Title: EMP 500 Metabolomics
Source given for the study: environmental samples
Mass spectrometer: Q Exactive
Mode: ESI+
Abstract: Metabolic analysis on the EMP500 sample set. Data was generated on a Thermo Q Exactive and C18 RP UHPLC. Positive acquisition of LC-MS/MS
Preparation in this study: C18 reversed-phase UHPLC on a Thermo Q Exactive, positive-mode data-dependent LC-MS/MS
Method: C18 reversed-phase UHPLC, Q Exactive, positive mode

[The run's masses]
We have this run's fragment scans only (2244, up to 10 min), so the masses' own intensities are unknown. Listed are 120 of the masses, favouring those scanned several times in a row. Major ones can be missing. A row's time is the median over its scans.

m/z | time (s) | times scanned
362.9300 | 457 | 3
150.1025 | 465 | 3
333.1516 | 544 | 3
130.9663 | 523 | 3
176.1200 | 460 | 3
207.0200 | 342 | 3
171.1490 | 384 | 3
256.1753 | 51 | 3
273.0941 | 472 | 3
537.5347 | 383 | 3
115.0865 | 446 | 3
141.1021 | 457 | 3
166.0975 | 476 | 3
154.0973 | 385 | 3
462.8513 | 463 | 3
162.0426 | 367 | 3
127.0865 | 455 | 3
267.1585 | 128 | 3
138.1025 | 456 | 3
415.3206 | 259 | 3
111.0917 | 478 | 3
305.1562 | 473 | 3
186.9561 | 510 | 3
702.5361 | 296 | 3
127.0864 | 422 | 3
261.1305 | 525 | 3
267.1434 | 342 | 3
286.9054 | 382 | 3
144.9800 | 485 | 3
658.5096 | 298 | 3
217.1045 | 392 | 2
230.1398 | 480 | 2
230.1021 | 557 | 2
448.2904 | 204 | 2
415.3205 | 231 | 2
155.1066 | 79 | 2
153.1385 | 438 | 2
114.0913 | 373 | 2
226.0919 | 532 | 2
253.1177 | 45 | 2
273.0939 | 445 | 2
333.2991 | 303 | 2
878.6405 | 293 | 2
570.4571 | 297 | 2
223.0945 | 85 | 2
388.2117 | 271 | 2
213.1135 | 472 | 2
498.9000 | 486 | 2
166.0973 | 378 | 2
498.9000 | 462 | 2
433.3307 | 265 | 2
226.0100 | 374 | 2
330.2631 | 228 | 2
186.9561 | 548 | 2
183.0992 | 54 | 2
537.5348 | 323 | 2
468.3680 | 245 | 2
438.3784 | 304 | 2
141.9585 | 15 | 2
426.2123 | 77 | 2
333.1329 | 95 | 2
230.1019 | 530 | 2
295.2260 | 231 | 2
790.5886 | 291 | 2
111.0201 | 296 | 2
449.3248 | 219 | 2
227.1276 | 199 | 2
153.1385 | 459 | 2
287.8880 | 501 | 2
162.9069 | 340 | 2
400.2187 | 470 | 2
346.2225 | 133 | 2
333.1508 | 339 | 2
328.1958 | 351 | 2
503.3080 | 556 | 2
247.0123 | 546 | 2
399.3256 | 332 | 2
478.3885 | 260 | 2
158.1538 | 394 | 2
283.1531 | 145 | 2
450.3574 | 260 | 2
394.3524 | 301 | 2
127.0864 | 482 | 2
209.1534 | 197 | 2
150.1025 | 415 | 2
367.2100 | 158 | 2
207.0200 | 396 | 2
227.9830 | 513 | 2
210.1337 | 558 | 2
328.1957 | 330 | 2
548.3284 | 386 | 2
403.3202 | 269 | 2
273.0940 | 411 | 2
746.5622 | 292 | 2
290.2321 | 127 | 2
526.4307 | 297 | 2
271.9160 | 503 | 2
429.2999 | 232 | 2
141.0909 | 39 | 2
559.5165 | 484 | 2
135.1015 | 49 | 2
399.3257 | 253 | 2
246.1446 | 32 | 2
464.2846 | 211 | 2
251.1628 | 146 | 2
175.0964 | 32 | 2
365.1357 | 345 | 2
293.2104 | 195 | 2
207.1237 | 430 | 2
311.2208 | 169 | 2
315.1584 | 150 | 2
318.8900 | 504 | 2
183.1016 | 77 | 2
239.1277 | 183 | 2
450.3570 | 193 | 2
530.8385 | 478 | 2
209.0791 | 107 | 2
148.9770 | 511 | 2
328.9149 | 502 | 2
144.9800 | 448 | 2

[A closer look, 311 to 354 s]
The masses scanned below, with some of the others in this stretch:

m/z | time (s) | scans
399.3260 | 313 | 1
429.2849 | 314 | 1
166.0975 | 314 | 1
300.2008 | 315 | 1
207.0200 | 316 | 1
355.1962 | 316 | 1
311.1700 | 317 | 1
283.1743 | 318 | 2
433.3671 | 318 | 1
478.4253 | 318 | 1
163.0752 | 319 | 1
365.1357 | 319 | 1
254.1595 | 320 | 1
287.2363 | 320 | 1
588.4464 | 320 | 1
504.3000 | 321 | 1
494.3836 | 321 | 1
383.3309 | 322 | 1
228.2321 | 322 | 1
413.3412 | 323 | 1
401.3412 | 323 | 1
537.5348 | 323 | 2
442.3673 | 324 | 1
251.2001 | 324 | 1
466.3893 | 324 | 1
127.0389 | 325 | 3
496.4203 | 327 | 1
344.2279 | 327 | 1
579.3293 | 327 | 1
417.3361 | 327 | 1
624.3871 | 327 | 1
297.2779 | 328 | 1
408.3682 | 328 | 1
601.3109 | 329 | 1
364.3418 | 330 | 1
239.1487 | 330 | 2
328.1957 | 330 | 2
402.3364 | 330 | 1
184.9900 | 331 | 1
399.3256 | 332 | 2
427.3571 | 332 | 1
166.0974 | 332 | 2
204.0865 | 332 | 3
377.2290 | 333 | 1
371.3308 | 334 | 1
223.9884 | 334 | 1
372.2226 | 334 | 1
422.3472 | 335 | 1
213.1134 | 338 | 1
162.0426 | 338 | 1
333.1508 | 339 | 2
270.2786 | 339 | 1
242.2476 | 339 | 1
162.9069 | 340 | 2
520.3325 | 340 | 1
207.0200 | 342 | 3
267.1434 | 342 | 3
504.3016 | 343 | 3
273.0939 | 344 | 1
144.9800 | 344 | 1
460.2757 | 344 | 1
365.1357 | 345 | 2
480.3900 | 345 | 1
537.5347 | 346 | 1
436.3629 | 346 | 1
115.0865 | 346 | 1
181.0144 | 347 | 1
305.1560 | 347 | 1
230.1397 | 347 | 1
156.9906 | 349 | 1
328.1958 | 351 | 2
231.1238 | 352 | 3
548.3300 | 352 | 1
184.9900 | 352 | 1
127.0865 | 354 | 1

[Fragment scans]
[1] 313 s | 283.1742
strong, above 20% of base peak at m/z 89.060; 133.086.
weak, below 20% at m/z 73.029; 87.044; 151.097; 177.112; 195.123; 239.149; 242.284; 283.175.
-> Putatively Hexaethylene glycol (C12H26O7, [M+H]+): OCCOCCOCCOCCOCCOCCO Stereochemistry is not determined.
Annotated peaks: 87.044 C4H7O2+ | 89.060 C4H9O2+ | 133.086 C6H13O3+ | 151.097 C6H15O4+ | 177.112 C8H17O4+ | 195.123 C8H19O5+ (C4H8O2 lost) | 239.149 C10H23O6+ (C2H4O lost) | 283.175 precursor

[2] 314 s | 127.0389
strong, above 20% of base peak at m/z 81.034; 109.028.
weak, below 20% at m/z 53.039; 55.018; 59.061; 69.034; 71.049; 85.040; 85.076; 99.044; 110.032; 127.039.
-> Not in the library, but it fragments like a known compound (Cc1cc(O)c(C)o1) offset by +13.9793 = +O -H2. Formula C6H6O3, [M+H]+. Reads as CH2 oxidized to a carbonyl. Treat the relationship as a lead only.
Annotated peaks: 55.018 C3H3O+ (C3H4O2 lost) | 69.034 C4H5O+ (C2H2O2 lost) | 71.049 C4H7O+ (C2O2 lost) | 81.034 C5H5O+ (CH2O2 lost) | 99.044 C5H7O2+ (CO lost) | 109.028 C6H5O2+ (H2O lost) | 127.039 precursor

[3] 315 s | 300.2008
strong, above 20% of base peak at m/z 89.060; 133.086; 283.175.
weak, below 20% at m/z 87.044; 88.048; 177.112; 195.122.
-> Hexaethylene glycol, OCCOCCOCCOCCOCCOCCO; C12H26O7, [M+NH4]+. No standard was run. Class: Organooxygen compounds.
Possible structures for C12H26O7 [M+NH4]+ (probability): Hexaethylene glycol, OCCOCCOCCOCCOCCOCCO: 94% | other: 6%
Annotated peaks: 87.044 C4H7O2+ | 89.060 C4H9O2+ | 133.086 C6H13O3+ | 283.175 C12H27O7+ (NH3 lost)

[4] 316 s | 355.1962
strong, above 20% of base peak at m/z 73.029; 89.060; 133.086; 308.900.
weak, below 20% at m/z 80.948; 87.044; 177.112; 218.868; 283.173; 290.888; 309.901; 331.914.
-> Ion C15H31O9+, likely [M+H]+ of C15H30O9; structure open. Class: Carboxylic acids and derivatives.
Possible structures for C15H30O9 [M+H]+ (probability): O=COCCOCCOCCOCCOCCOCCOCCO (in silico): 22% | other: 78%
Annotated peaks: 73.029 C3H5O2+ | 87.044 C4H7O2+ | 89.060 C4H9O2+ | 133.086 C6H13O3+ | 177.112 C8H17O4+

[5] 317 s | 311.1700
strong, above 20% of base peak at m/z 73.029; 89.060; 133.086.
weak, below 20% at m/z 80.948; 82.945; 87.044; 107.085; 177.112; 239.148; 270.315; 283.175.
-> Ion C13H27O8+, likely [M+H]+ of C13H26O8; structure open. Class: Carboxylic acids and derivatives.
Possible structures for C13H26O8 [M+H]+ (probability): O=COCCOCCOCCOCCOCCOCCO: 58% | O=C(O)CCOCCOCCOCCOCCOCCO: 3% | other: 39%
Annotated peaks: 73.029 C3H5O2+ | 87.044 C4H7O2+ | 89.060 C4H9O2+ | 133.086 C6H13O3+ | 177.112 C8H17O4+ | 239.148 C10H23O6+ (C3H4O2 lost) | 283.175 C12H27O7+ (CO lost)

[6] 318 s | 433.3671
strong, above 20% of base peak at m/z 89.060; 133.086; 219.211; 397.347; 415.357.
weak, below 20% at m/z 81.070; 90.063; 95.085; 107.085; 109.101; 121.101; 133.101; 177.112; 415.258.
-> The ion is C28H49O3+. A better scan would help confirm this.
Annotated peaks: 81.070 C6H9+ | 95.085 C7H11+ | 107.085 C8H11+ | 109.101 C8H13+ | 121.101 C9H13+ | 133.101 C10H13+ | 219.211 C16H27+ | 397.347 C28H45O+ (2 H2O lost) | 415.357 C28H47O2+ (H2O lost)

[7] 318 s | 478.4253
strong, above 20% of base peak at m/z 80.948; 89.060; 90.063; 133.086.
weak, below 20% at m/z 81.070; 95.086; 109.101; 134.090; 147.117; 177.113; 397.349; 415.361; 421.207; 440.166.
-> Ion formula probably C30H56NO3+.
Annotated peaks: 81.070 C6H9+ | 95.086 C7H11+ | 109.101 C8H13+ | 147.117 C11H15+

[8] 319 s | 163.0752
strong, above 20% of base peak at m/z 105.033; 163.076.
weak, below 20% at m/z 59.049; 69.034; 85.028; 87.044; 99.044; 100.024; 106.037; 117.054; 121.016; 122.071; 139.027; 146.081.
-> The ion is C10H11O2+. Class: Benzene and substituted derivatives. May be an in-source fragment.
Annotated peaks: 69.034 C4H5O+ (C6H6O lost) | 85.028 C4H5O2+ (C6H6 lost) | 87.044 C4H7O2+ (C6H4 lost) | 99.044 C5H7O2+ (C5H4 lost) | 105.033 C7H5O+ (C3H6O lost) | 163.076 precursor

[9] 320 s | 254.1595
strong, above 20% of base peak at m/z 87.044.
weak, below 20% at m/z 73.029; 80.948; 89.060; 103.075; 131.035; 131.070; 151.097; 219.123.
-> The ion is C10H24NO6+.
Annotated peaks: 73.029 C3H5O2+ | 87.044 C4H7O2+ | 131.070 C6H11O3+ | 219.123 C10H19O5+ (H2O + NH3 lost)

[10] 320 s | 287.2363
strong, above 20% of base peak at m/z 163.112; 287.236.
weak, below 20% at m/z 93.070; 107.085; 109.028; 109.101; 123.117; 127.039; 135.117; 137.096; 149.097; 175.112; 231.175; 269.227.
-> Ion C20H31O+, likely [M+H]+ of C20H30O; structure open. Class: Prenol lipids.
Annotated peaks: 93.070 C7H9+ | 107.085 C8H11+ | 109.101 C8H13+ | 123.117 C9H15+ | 135.117 C10H15+ | 137.096 C9H13O+ | 149.097 C10H13O+ | 163.112 C11H15O+ | 175.112 C12H15O+ | 231.175 C16H23O+ (C4H8 lost) | 269.227 C20H29+ (H2O lost) | 287.236 precursor

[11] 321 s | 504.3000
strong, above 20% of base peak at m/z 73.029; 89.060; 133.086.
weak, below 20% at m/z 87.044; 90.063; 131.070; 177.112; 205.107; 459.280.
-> Ion C21H46NO12+, likely [M+NH4]+ of C21H42O12; structure open. Class: Carboxylic acids and derivatives.
Annotated peaks: 73.029 C3H5O2+ | 87.044 C4H7O2+ | 89.060 C4H9O2+ | 133.086 C6H13O3+ | 177.112 C8H17O4+ | 205.107 C9H17O5+ | 459.280 C20H43O11+ (CH3NO lost)

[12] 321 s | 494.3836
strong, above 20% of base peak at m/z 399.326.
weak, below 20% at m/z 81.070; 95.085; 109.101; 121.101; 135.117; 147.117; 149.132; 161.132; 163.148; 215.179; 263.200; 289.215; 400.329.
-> Ion C29H52NO5+, likely [M+NH4]+ of C29H48O5; structure open. Class: Steroids and steroid derivatives.
Annotated peaks: 81.070 C6H9+ | 95.085 C7H11+ | 109.101 C8H13+ | 121.101 C9H13+ | 135.117 C10H15+ | 147.117 C11H15+ | 149.132 C11H17+ | 161.132 C12H17+ | 163.148 C12H19+ | 215.179 C16H23+ | 263.200 C17H27O2+ | 289.215 C19H29O2+ | 399.326 C27H43O2+

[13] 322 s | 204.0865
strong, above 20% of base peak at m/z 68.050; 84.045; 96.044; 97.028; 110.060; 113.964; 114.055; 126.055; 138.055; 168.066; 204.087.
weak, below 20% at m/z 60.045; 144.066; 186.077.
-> The ion is C8H14NO5+. Class: Organooxygen compounds.
Annotated peaks: 60.045 C2H6NO+ | 68.050 C4H6N+ | 84.045 C4H6NO+ | 96.044 C5H6NO+ | 97.028 C5H5O2+ | 110.060 C6H8NO+ (C2H6O4 lost) | 114.055 C5H8NO2+ (C3H6O3 lost) | 126.055 C6H8NO2+ (C2H6O3 lost) | 138.055 C7H8NO2+ | 144.066 C6H10NO3+ (C2H4O2 lost) | 168.066 C8H10NO3+ (2 H2O lost) | 186.077 C8H12NO4+ (H2O lost) | 204.087 precursor

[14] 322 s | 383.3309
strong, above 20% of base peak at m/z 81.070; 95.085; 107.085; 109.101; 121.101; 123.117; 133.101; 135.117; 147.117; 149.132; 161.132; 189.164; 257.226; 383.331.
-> The ion is C27H43O+. Class: Steroids and steroid derivatives.
Annotated peaks: 81.070 C6H9+ | 95.085 C7H11+ | 107.085 C8H11+ | 109.101 C8H13+ | 121.101 C9H13+ | 123.117 C9H15+ | 133.101 C10H13+ | 135.117 C10H15+ | 147.117 C11H15+ | 149.132 C11H17+ | 161.132 C12H17+ | 189.164 C14H21+ | 257.226 C19H29+ | 383.331 precursor

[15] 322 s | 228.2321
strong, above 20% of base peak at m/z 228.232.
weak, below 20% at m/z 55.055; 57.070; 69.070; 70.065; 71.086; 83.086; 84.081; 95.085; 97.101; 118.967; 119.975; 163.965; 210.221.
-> Ion C14H30NO+, likely [M+H]+ of C14H29NO; structure open.
Annotated peaks: 55.055 C4H7+ | 57.070 C4H9+ | 69.070 C5H9+ | 70.065 C4H8N+ | 71.086 C5H11+ | 83.086 C6H11+ | 84.081 C5H10N+ | 95.085 C7H11+ | 97.101 C7H13+ | 210.221 C14H28N+ (H2O lost) | 228.232 precursor

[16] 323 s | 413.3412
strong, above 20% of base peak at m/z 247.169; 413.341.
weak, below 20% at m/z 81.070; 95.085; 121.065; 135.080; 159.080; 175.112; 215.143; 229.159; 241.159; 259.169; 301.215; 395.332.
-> The ion is C28H45O2+.
Annotated peaks: 81.070 C6H9+ | 95.085 C7H11+ | 121.065 C8H9O+ | 135.080 C9H11O+ | 159.080 C11H11O+ | 175.112 C12H15O+ | 215.143 C15H19O+ | 229.159 C16H21O+ | 241.159 C17H21O+ | 247.169 C16H23O2+ | 259.169 C17H23O2+ | 301.215 C20H29O2+ | 395.332 C28H43O+ (H2O lost) | 413.341 precursor

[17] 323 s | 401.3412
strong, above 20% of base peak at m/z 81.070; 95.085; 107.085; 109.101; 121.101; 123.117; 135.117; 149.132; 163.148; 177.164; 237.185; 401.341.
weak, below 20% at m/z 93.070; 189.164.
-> The ion is C27H45O2+. Class: Steroids and steroid derivatives.
Annotated peaks: 81.070 C6H9+ | 93.070 C7H9+ | 95.085 C7H11+ | 107.085 C8H11+ | 109.101 C8H13+ | 121.101 C9H13+ | 123.117 C9H15+ | 135.117 C10H15+ | 149.132 C11H17+ | 163.148 C12H19+ | 177.164 C13H21+ | 189.164 C14H21+ | 237.185 C15H25O2+ | 401.341 precursor

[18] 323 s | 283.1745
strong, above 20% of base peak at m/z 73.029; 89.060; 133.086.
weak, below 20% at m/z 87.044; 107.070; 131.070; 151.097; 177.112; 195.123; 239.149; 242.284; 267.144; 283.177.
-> C12H26O7, seen as [M+H]+. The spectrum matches Hexaethylene glycol, OCCOCCOCCOCCOCCOCCO (MSI level 2).
Annotated peaks: 87.044 C4H7O2+ | 89.060 C4H9O2+ | 133.086 C6H13O3+ | 151.097 C6H15O4+ | 177.112 C8H17O4+ | 195.123 C8H19O5+ (C4H8O2 lost) | 239.149 C10H23O6+ (C2H4O lost) | 283.177 precursor

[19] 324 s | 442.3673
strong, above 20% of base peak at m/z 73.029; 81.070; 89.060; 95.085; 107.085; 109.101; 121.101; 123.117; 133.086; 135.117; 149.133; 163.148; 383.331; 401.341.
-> The ion is C29H48NO2+. This ion alone may not settle the call.
Annotated peaks: 73.029 C3H5O2+ | 81.070 C6H9+ | 95.085 C7H11+ | 107.085 C8H11+ | 109.101 C8H13+ | 121.101 C9H13+ | 123.117 C9H15+ | 135.117 C10H15+ | 149.133 C11H17+ | 163.148 C12H19+ | 383.331 C27H43O+ (C2H5NO lost) | 401.341 C27H45O2+ (C2H3N lost)

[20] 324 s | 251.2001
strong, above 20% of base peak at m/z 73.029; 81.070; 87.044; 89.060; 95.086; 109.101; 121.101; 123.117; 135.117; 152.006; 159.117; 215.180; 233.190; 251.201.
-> The ion is C16H27O2+.
Annotated peaks: 73.029 C3H5O2+ | 81.070 C6H9+ | 87.044 C4H7O2+ | 95.086 C7H11+ | 109.101 C8H13+ | 121.101 C9H13+ | 123.117 C9H15+ | 135.117 C10H15+ | 215.180 C16H23+ (2 H2O lost) | 233.190 C16H25O+ (H2O lost) | 251.201 precursor

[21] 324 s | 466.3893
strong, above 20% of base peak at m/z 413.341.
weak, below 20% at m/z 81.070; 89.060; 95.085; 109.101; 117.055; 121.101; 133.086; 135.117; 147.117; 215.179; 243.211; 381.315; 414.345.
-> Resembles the [M+NH4]+ spectrum of ChenoDeoxyCholic acid (CC(CCC(=O)O)C1CCC2C3C(O)CC4CC(O)CCC4(C)C3CCC12C, m/z 410.3265); the precursor differs by +C4H8. So [M+NH4]+ of C28H48O4. The scaffold is a hypothesis.
Annotated peaks: 81.070 C6H9+ | 95.085 C7H11+ | 109.101 C8H13+ | 121.101 C9H13+ | 135.117 C10H15+ | 147.117 C11H15+ | 215.179 C16H23+ | 243.211 C18H27+ | 413.341 C28H45O2+ (2 H2O + NH3 lost)

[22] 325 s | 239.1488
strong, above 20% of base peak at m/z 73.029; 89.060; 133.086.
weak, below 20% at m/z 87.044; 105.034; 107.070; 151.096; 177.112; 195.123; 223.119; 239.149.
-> The ion is C10H23O6+. Class: Organooxygen compounds. May be an in-source fragment.
Annotated peaks: 73.029 C3H5O2+ | 89.060 C4H9O2+ | 133.086 C6H13O3+ | 177.112 C8H17O4+ (C2H6O2 lost) | 195.123 C8H19O5+ (C2H4O lost) | 239.149 precursor

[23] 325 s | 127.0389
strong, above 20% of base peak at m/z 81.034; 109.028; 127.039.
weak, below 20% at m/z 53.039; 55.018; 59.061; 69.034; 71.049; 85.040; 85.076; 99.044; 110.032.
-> The ion is C6H7O3+.
Annotated peaks: 53.039 C4H5+ (C2H2O3 lost) | 69.034 C4H5O+ (C2H2O2 lost) | 81.034 C5H5O+ (CH2O2 lost) | 109.028 C6H5O2+ (H2O lost) | 127.039 precursor

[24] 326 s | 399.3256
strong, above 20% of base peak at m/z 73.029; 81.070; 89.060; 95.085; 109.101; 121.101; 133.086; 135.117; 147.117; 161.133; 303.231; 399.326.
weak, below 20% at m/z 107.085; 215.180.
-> The ion is C27H43O2+. Class: Steroids and steroid derivatives.
Annotated peaks: 73.029 C3H5O2+ | 81.070 C6H9+ | 95.085 C7H11+ | 107.085 C8H11+ | 109.101 C8H13+ | 121.101 C9H13+ | 135.117 C10H15+ | 147.117 C11H15+ | 161.133 C12H17+ | 215.180 C16H23+ | 303.231 C20H31O2+ (C7H12 lost) | 399.326 precursor

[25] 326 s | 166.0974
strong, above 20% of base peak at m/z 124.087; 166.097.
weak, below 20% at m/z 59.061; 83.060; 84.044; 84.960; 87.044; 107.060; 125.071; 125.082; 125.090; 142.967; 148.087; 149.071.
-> The ion is C8H12N3O+.
Annotated peaks: 83.060 C4H7N2+ (C4H5NO lost) | 84.044 C4H6NO+ (C4H6N2 lost) | 107.060 C6H7N2+ (C2H5NO lost) | 124.087 C6H10N3+ (C2H2O lost) | 125.071 C6H9N2O+ (C2H3N lost) | 148.087 C8H10N3+ (H2O lost) | 149.071 C8H9N2O+ (NH3 lost) | 166.097 precursor

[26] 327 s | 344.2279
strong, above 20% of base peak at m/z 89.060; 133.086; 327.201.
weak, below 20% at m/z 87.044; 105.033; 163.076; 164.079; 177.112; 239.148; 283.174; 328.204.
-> heptaethylene glycol, OCCOCCOCCOCCOCCOCCOCCO; C14H30O8, [M+NH4]+. No standard was run. Class: Organooxygen compounds.
Possible structures for C14H30O8 [M+NH4]+ (probability): heptaethylene glycol, OCCOCCOCCOCCOCCOCCOCCO: 95% | other: 5%
Annotated peaks: 87.044 C4H7O2+ | 89.060 C4H9O2+ | 105.033 C7H5O+ | 133.086 C6H13O3+ | 163.076 C10H11O2+ | 177.112 C8H17O4+ | 327.201 C14H31O8+ (NH3 lost)

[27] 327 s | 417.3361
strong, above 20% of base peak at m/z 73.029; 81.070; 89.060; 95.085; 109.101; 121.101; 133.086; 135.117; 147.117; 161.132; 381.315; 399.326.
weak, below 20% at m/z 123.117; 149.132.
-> The ion is C27H45O3+.
Annotated peaks: 73.029 C3H5O2+ | 81.070 C6H9+ | 95.085 C7H11+ | 109.101 C8H13+ | 121.101 C9H13+ | 123.117 C9H15+ | 135.117 C10H15+ | 147.117 C11H15+ | 149.132 C11H17+ | 161.132 C12H17+ | 381.315 C27H41O+ (2 H2O lost) | 399.326 C27H43O2+ (H2O lost)

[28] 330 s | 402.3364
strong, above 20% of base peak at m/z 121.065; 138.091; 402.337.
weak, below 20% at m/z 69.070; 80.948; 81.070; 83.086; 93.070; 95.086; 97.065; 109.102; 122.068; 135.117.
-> Ion C26H44NO2+, likely [M+H]+ of C26H43NO2; structure open. Class: Phenols.
Annotated peaks: 121.065 C8H9O+ | 138.091 C8H12NO+ | 402.337 precursor

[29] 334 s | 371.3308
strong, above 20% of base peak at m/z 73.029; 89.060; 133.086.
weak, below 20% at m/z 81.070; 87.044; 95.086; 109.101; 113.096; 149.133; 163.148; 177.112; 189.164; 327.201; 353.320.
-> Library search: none. Formula: undetermined. Losses from the precursor: H2O to 353.320. Low-mass fragments fit 109.101 C8H13+, 95.086 C7H11+, 89.060 C4H9O2+, 87.044 C4H7O2+, 73.029 C3H5O2+.

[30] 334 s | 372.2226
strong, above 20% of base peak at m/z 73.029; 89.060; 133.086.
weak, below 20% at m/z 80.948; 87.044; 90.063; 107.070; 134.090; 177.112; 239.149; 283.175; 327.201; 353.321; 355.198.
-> Ion C15H34NO9+, likely [M+NH4]+ of C15H30O9; structure open.
Possible structures for C15H30O9 [M+NH4]+ (probability): O=COCCOCCOCCOCCOCCOCCOCCO (in silico): 22% | O=C(O)CCOCCOCCOCCOCCOCCOCCO: 5% | other: 73%
Annotated peaks: 73.029 C3H5O2+ | 87.044 C4H7O2+ | 89.060 C4H9O2+ | 133.086 C6H13O3+ | 177.112 C8H17O4+ | 327.201 C14H31O8+ (CH3NO lost)

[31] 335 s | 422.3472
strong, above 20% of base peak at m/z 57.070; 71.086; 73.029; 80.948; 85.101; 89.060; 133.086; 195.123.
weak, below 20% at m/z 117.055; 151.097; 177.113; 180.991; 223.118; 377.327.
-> Ion C22H48NO6+, likely [M+NH4]+ of C22H44O6; structure open. Class: Carboxylic acids and derivatives.
Possible structures for C22H44O6 [M+NH4]+ (probability): CCCCCCCCCCCCCOCCOCCOCCOCCOC=O (in silico): 20% | other: 80%
Annotated peaks: 57.070 C4H9+ | 71.086 C5H11+ | 73.029 C3H5O2+ | 85.101 C6H13+ | 117.055 C5H9O3+ | 151.097 C6H15O4+ | 195.123 C8H19O5+ | 223.118 C9H19O6+ | 377.327 C21H45O5+ (CH3NO lost)

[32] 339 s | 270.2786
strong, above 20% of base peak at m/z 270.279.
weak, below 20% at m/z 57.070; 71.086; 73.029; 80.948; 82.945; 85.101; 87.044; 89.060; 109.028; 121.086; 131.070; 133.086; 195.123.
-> The ion is C17H36NO+.
Annotated peaks: 57.070 C4H9+ | 71.086 C5H11+ | 85.101 C6H13+ | 270.279 precursor

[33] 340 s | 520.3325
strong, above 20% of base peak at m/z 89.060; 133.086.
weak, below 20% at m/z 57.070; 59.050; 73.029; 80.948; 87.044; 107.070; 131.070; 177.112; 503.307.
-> [M+NH4]+ of undecaethylene glycol (C22H46O12); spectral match. OCCOCCOCCOCCOCCOCCOCCOCCOCCOCCOCCO Stereochemistry is not determined. (Organic oxygen compounds > Organooxygen compounds).
Annotated peaks: 87.044 C4H7O2+ | 89.060 C4H9O2+ | 131.070 C6H11O3+ | 133.086 C6H13O3+ | 177.112 C8H17O4+ | 503.307 C22H47O12+ (NH3 lost)

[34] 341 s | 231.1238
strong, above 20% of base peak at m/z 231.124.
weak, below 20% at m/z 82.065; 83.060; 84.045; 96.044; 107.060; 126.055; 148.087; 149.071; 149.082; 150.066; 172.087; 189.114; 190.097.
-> The ion is C12H15N4O+.
Annotated peaks: 82.065 C5H8N+ | 83.060 C4H7N2+ | 84.045 C4H6NO+ | 96.044 C5H6NO+ | 107.060 C6H7N2+ | 148.087 C8H10N3+ (C4H5NO lost) | 149.071 C8H9N2O+ (C4H6N2 lost) | 149.082 C7H9N4+ (C5H6O lost) | 150.066 C7H8N3O+ (C5H7N lost) | 172.087 C10H10N3+ (C2H5NO lost) | 189.114 C10H13N4+ (C2H2O lost) | 190.097 C10H12N3O+ (C2H3N lost) | 231.124 precursor

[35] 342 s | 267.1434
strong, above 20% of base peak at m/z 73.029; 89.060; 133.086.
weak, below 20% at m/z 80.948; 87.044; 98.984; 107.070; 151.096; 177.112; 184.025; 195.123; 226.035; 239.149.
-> Ion C11H23O7+, likely [M+H]+ of C11H22O7; structure open. Class: Carboxylic acids and derivatives.
Possible structures for C11H22O7 [M+H]+ (probability): O=COCCOCCOCCOCCOCCO (in silico): 21% | other: 79%
Annotated peaks: 73.029 C3H5O2+ | 87.044 C4H7O2+ | 89.060 C4H9O2+ | 133.086 C6H13O3+ | 151.096 C6H15O4+ | 195.123 C8H19O5+ (C3H4O2 lost) | 239.149 C10H23O6+ (CO lost)

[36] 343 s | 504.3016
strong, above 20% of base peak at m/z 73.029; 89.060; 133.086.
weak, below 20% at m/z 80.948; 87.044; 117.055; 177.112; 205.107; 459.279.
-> Ion C21H46NO12+, likely [M+NH4]+ of C21H42O12; structure open. Class: Carboxylic acids and derivatives.
Annotated peaks: 73.029 C3H5O2+ | 87.044 C4H7O2+ | 89.060 C4H9O2+ | 133.086 C6H13O3+ | 177.112 C8H17O4+ | 205.107 C9H17O5+ | 459.279 C20H43O11+ (CH3NO lost)

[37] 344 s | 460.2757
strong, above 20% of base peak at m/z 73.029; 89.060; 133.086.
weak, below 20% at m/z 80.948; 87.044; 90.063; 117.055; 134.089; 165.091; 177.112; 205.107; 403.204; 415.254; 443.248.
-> Ion C19H42NO11+, likely [M+NH4]+ of C19H38O11; structure open. Class: Carboxylic acids and derivatives.
Possible structures for C19H38O11 [M+NH4]+ (probability): O=COCCOCCOCCOCCOCCOCCOCCOCCOCCO (in silico): 21% | other: 79%
Annotated peaks: 73.029 C3H5O2+ | 87.044 C4H7O2+ | 89.060 C4H9O2+ | 133.086 C6H13O3+ | 177.112 C8H17O4+ | 415.254 C18H39O10+ (CH3NO lost)

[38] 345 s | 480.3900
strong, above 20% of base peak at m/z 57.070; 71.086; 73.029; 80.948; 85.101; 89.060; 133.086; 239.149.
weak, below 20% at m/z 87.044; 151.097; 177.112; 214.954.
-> Ion C25H54NO7+, likely [M+NH4]+ of C25H50O7; structure open. Class: Carboxylic acids and derivatives.
Possible structures for C25H50O7 [M+NH4]+ (probability): CCCCCCCCCCCCCCOCCOCCOCCOCCOCCOC=O (in silico): 11% | CCCCCCCCCCCCCOCCOCCOCCOCCOCCOC(C)=O: 5% | other: 84%
Annotated peaks: 57.070 C4H9+ | 71.086 C5H11+ | 73.029 C3H5O2+ | 85.101 C6H13+ | 87.044 C4H7O2+ | 151.097 C6H15O4+ | 239.149 C10H23O6+

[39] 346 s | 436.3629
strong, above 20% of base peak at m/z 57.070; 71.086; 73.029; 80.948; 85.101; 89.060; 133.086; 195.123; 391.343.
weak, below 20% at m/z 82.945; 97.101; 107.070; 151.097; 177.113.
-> Ion C23H50NO6+, likely [M+NH4]+ of C23H46O6; structure open. Class: Carboxylic acids and derivatives.
Possible structures for C23H46O6 [M+NH4]+ (probability): CCCCCCCCCCCCCCOCCOCCOCCOCCOC=O (in silico): 21% | other: 79%
Annotated peaks: 57.070 C4H9+ | 71.086 C5H11+ | 73.029 C3H5O2+ | 85.101 C6H13+ | 107.070 C4H11O3+ | 151.097 C6H15O4+ | 195.123 C8H19O5+ | 391.343 C22H47O5+ (CH3NO lost)

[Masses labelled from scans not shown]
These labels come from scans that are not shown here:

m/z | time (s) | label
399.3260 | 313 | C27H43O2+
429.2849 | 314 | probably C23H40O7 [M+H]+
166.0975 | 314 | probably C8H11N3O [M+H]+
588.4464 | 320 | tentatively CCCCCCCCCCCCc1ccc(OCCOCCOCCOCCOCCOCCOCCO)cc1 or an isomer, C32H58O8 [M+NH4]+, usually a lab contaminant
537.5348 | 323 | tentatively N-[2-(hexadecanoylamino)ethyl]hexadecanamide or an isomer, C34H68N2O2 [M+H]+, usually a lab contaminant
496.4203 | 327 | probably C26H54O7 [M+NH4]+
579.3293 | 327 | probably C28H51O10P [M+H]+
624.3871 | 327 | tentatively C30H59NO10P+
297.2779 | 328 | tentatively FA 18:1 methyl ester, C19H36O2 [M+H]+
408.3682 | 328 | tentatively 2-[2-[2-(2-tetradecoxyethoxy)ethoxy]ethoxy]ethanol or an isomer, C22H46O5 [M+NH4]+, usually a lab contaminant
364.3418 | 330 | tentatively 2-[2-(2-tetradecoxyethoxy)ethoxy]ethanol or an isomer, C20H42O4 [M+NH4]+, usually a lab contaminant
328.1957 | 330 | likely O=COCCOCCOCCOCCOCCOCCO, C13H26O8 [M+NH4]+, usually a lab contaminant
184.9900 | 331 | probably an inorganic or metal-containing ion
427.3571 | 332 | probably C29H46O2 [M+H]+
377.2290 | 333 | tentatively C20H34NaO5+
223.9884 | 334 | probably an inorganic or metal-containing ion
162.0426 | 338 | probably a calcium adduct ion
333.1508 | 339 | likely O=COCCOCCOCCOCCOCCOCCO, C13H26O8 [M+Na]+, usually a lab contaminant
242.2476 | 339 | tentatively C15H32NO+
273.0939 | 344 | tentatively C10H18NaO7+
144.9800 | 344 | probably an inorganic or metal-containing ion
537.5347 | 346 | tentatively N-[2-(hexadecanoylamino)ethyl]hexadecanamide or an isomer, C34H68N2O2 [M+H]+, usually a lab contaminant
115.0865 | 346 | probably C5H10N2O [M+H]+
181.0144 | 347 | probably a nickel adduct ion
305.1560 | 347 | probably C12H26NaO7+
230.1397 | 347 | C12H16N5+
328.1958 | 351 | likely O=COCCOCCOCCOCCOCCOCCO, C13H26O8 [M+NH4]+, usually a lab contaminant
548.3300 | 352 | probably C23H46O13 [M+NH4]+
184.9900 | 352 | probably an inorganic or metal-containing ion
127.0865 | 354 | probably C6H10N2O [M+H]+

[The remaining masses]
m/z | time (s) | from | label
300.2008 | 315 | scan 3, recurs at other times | Hexaethylene glycol, C12H26O7 [M+NH4]+, usually a lab contaminant (perhaps background, or a peak's tail)
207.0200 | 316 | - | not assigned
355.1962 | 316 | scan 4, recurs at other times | probably C15H30O9 [M+H]+ (perhaps background, or a peak's tail)
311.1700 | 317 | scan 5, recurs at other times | probably C13H26O8 [M+H]+ (perhaps background, or a peak's tail)
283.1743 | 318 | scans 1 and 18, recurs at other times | putatively Hexaethylene glycol, C12H26O7 [M+H]+, usually a lab contaminant (perhaps background, or a peak's tail)
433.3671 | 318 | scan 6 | probably C28H49O3+
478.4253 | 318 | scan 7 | tentatively C30H56NO3+
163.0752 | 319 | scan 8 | C10H11O2+
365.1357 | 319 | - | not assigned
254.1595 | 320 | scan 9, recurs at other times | C10H24NO6+ (perhaps background, or a peak's tail)
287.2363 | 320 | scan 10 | probably C20H30O [M+H]+
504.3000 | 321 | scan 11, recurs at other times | probably C21H42O12 [M+NH4]+ (perhaps background, or a peak's tail)
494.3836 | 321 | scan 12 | probably C29H48O5 [M+NH4]+
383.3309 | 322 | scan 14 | C27H43O+
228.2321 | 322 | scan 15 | probably C14H29NO [M+H]+
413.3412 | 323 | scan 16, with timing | probably [M+H-2H2O]+ of the molecule that gives 466.3893 (C28H48O4)
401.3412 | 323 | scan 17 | C27H45O2+
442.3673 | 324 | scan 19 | probably C29H48NO2+
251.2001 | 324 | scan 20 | C16H27O2+
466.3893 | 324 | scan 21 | probably C28H48O4 [M+NH4]+
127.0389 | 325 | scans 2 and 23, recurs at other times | probably C6H6O3 [M+H]+ (perhaps background, or a peak's tail)
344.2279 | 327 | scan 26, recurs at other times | heptaethylene glycol, C14H30O8 [M+NH4]+, usually a lab contaminant (perhaps background, or a peak's tail)
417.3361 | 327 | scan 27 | C27H45O3+
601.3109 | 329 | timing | probably [M+Na]+ of the molecule that gives 579.3293 (C28H51O10P)
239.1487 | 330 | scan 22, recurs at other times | C10H23O6+ (perhaps background, or a peak's tail)
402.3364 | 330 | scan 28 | probably C26H43NO2 [M+H]+
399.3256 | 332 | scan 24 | C27H43O2+
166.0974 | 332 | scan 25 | C8H12N3O+
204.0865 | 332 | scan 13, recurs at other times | C8H14NO5+ (perhaps background, or a peak's tail)
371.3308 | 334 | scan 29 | not assigned
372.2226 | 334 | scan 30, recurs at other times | probably C15H30O9 [M+NH4]+ (perhaps background, or a peak's tail)
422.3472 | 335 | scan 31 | probably C22H44O6 [M+NH4]+
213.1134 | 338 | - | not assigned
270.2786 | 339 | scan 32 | C17H36NO+
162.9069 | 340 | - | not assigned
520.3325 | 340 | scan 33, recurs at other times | putatively undecaethylene glycol, C22H46O12 [M+NH4]+, usually a lab contaminant (perhaps background, or a peak's tail)
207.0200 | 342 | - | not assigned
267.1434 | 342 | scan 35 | probably C11H22O7 [M+H]+
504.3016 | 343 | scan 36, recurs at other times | probably C21H42O12 [M+NH4]+ (perhaps background, or a peak's tail)
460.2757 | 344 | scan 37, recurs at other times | probably C19H38O11 [M+NH4]+ (perhaps background, or a peak's tail)
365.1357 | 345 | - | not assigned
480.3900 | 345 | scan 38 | probably C25H50O7 [M+NH4]+
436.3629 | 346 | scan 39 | probably C23H46O6 [M+NH4]+
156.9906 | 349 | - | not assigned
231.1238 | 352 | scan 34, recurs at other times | C12H15N4O+ (perhaps background, or a peak's tail)

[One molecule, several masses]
- At 324 s, 2 masses probably come from one molecule, C28H48O4: 466.3893 [M+NH4]+ and 413.3412 [M+H-2H2O]+.
- At 327 s, 2 masses probably come from one molecule, C28H51O10P: 579.3293 [M+H]+ and 601.3109 [M+Na]+.